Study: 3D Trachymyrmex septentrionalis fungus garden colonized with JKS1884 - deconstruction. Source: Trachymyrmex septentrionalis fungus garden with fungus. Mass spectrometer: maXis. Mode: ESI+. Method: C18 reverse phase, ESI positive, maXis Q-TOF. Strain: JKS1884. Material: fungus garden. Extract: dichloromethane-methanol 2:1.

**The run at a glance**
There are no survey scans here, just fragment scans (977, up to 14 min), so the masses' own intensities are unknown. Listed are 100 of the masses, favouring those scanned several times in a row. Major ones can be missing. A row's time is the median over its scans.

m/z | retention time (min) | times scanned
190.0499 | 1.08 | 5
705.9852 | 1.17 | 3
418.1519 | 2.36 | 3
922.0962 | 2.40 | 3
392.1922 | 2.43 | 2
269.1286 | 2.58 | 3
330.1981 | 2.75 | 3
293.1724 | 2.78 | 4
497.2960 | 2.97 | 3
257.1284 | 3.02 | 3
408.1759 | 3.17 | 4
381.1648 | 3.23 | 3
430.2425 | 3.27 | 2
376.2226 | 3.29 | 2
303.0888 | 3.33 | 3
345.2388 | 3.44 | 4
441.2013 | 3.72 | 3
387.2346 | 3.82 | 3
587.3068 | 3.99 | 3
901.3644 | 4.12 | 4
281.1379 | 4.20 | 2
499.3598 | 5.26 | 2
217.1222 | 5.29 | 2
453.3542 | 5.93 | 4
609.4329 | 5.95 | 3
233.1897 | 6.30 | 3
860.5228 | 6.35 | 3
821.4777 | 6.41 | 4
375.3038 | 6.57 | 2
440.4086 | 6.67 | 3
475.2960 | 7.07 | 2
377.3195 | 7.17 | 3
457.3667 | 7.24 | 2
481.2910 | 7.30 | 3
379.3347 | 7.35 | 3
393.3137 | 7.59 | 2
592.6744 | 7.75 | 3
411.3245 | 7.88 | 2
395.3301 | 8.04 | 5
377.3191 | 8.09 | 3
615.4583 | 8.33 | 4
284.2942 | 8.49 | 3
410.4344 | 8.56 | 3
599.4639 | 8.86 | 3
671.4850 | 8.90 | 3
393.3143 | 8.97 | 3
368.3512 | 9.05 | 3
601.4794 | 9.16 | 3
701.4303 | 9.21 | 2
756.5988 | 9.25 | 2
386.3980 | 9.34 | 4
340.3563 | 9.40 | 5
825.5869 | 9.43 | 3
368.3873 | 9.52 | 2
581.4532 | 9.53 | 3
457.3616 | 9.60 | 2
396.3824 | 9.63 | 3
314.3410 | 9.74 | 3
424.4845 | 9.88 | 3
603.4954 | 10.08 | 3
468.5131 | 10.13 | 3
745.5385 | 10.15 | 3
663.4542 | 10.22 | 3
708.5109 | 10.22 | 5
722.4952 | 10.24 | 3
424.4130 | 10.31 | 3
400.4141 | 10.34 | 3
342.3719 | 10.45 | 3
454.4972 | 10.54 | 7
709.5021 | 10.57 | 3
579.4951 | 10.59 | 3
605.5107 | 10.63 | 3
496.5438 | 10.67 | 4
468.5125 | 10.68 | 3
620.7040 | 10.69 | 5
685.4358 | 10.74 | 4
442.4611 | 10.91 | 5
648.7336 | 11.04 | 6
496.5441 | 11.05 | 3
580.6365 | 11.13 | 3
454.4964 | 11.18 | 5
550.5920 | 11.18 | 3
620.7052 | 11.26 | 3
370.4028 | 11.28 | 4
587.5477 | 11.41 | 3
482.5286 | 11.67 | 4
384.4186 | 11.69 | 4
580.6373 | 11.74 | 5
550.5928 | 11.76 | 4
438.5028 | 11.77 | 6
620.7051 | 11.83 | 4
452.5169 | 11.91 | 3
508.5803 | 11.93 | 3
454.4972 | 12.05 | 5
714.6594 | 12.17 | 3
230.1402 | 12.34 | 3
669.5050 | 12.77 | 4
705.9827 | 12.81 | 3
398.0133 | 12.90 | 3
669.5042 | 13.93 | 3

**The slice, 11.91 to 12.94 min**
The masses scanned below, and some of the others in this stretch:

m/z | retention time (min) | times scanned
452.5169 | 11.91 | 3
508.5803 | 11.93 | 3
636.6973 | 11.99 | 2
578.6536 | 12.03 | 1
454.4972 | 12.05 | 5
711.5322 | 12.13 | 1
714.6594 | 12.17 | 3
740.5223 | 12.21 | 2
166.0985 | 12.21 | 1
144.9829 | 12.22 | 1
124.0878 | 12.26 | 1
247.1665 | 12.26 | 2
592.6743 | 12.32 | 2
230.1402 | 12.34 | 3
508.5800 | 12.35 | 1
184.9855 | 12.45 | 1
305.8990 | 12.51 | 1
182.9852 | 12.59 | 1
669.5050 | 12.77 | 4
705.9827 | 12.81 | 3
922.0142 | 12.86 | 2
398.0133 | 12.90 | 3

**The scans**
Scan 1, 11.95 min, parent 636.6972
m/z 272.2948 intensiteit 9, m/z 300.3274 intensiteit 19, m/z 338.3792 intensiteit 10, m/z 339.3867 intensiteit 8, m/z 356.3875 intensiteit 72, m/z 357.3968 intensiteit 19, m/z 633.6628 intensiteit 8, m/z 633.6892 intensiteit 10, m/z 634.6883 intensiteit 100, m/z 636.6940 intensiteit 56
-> Tentative formulas, best first: C43H90NO+, score 0.37. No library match.

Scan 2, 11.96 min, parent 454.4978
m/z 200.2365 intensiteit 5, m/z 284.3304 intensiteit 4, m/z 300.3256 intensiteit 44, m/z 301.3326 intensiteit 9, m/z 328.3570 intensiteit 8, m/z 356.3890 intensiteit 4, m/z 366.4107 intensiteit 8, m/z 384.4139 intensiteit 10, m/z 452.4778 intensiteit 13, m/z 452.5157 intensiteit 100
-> Ion formula probably C30H64NO+. This scan alone may not settle the call. Some main peaks are unassigned, so the spectrum may be mixed.

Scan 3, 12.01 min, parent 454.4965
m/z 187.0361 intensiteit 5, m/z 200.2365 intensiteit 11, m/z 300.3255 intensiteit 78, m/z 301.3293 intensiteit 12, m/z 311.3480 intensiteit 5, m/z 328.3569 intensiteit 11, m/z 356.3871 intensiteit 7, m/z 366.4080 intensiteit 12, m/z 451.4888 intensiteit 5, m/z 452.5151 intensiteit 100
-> Ion formula probably C30H64NO+.

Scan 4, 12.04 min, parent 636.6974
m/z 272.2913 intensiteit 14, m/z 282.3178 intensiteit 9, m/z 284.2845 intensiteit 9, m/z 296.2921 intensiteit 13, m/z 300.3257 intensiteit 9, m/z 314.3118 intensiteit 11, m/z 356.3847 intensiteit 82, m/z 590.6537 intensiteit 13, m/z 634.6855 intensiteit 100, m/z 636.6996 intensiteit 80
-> Ion formula probably C43H90NO+. This scan alone may not settle the call.

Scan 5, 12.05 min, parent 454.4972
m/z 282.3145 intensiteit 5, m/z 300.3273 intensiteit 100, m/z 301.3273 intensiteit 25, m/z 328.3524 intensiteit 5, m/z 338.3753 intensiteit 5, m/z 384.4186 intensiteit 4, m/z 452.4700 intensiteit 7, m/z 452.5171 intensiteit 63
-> Ion formula probably C30H64NO+.
Peaks:
m/z 384.4186 C25H54NO+ (loss of C5H10)
m/z 300.3273 C19H42NO+ (loss of C11H22)
m/z 282.3145 C19H40N+ (loss of C11H24O)

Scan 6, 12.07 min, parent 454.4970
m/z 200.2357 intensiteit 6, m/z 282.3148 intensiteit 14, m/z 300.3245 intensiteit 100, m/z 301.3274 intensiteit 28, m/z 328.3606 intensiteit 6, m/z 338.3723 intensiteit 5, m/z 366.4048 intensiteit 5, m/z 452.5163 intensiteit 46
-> Ion formula probably C30H64NO+. This scan alone may not settle the call.

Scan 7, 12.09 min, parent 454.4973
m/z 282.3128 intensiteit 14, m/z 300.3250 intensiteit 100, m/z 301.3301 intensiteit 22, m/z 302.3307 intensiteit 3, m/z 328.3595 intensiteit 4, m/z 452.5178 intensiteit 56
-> Ion formula probably C30H64NO+.
Peaks:
m/z 328.3595 C21H46NO+ (loss of C9H18)
m/z 300.3250 C19H42NO+ (loss of C11H22)

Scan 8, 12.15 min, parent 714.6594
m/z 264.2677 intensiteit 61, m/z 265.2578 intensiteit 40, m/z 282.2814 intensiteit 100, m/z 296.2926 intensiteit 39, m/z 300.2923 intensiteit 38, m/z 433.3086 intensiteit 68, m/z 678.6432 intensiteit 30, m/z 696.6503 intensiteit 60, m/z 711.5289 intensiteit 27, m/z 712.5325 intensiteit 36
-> Ion formula C43H88NO6+; adduct and structure open. This scan alone may not settle the call.

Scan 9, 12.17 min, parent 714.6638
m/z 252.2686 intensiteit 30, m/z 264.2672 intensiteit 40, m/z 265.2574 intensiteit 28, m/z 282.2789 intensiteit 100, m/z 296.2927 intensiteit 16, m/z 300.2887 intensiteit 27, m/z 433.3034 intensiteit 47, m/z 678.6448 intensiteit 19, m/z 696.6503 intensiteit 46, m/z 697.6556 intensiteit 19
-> Ion formula probably C43H88NO6+. This scan alone may not settle the call.

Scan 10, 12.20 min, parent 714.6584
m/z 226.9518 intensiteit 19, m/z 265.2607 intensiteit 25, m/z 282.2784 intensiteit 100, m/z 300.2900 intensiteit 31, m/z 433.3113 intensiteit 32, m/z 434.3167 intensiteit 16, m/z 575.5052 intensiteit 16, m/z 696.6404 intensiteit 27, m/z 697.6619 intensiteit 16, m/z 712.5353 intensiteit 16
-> Ion formula C43H88NO6+; adduct and structure open. This scan alone may not settle the call.

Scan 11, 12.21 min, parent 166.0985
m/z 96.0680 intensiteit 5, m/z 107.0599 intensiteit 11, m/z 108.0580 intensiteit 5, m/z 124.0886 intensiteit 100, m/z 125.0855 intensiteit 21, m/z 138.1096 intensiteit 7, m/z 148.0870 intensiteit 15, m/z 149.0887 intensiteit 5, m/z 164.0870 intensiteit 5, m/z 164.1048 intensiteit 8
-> Ion formula probably C8H12N3O+.

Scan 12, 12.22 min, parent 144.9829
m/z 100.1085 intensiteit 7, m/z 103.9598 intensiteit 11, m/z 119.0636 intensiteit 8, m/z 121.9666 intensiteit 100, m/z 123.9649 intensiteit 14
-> Reads as inorganic or metal-containing ion.

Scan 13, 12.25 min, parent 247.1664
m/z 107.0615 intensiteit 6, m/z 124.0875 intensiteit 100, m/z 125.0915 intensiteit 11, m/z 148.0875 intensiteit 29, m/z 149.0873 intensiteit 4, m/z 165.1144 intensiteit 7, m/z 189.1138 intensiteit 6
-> Ion formula probably C12H19N6+.
Peaks:
m/z 189.1138 C10H13N4+ (loss of C2H6N2)
m/z 165.1144 C8H13N4+ (loss of C4H6N2)
m/z 148.0875 C8H10N3+ (loss of C4H9N3)
m/z 124.0875 C6H10N3+ (loss of C6H9N3)
m/z 107.0615 C6H7N2+ (loss of C6H12N4)

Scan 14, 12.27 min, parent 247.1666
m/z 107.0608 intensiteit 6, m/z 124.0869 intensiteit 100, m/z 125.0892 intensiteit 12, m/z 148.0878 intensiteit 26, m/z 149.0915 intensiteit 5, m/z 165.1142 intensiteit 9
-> Ion formula probably C12H19N6+.
Peaks:
m/z 165.1142 C8H13N4+ (loss of C4H6N2)
m/z 148.0878 C8H10N3+ (loss of C4H9N3)
m/z 124.0869 C6H10N3+ (loss of C6H9N3)
m/z 107.0608 C6H7N2+ (loss of C6H12N4)

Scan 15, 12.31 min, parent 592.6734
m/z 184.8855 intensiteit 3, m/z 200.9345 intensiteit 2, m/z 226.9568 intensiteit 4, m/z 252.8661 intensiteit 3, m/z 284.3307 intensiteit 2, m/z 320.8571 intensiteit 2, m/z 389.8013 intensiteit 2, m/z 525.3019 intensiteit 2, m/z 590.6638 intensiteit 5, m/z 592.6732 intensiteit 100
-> Ion formula probably C41H86N+. This scan alone may not settle the call.

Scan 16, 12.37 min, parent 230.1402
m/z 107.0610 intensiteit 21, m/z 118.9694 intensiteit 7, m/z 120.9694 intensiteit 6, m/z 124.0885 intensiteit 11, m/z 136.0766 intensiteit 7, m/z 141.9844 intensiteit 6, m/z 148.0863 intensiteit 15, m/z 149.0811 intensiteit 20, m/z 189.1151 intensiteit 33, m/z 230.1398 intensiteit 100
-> Ion formula probably C12H16N5+. This scan alone may not settle the call.

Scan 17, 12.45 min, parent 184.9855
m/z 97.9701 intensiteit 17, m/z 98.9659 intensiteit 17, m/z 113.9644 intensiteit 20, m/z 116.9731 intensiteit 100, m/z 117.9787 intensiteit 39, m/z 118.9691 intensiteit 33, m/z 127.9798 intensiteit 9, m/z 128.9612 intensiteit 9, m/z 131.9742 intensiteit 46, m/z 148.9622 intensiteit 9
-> Reads as inorganic or metal-containing ion.

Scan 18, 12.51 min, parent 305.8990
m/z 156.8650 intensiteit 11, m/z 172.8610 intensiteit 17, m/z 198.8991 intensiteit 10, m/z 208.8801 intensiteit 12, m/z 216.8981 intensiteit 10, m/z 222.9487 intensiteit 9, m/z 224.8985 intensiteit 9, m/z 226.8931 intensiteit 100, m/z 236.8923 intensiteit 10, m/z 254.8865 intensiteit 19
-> Reads as inorganic or metal-containing ion.

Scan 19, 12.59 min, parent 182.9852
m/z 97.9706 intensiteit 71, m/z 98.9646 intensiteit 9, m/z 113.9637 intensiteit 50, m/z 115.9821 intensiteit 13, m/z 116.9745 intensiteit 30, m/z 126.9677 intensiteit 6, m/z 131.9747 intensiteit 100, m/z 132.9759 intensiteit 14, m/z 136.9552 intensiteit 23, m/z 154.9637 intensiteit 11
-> Reads as inorganic or metal-containing ion.

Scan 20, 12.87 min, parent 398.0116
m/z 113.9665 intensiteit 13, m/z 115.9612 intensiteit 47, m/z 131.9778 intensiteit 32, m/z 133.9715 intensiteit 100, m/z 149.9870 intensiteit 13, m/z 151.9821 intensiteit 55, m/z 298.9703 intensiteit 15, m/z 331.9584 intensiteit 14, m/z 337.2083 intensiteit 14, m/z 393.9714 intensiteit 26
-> Reads as inorganic or metal-containing ion.

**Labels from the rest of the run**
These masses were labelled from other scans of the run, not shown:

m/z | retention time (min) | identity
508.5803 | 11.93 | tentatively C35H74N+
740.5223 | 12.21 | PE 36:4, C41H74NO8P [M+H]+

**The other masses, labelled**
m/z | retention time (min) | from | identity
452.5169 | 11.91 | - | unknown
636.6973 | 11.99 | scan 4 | tentatively C43H90NO+
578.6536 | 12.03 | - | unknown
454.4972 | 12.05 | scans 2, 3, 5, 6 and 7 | tentatively C30H64NO+ (the spectrum may be mixed)
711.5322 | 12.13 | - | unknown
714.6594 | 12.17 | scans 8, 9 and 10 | probably C43H88NO6+
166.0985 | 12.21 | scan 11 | tentatively C8H12N3O+
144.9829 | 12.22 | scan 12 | probably an inorganic or metal-containing ion
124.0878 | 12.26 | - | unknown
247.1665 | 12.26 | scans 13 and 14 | tentatively C12H19N6+
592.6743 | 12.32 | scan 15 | tentatively C41H86N+
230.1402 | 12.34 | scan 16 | tentatively C12H16N5+
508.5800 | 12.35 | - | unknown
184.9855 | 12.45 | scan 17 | probably an inorganic or metal-containing ion
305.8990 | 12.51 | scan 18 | probably an inorganic or metal-containing ion
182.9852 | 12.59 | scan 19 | probably an inorganic or metal-containing ion
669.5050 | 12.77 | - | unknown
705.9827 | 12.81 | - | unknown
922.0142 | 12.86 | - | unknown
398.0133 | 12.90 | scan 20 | probably an inorganic or metal-containing ion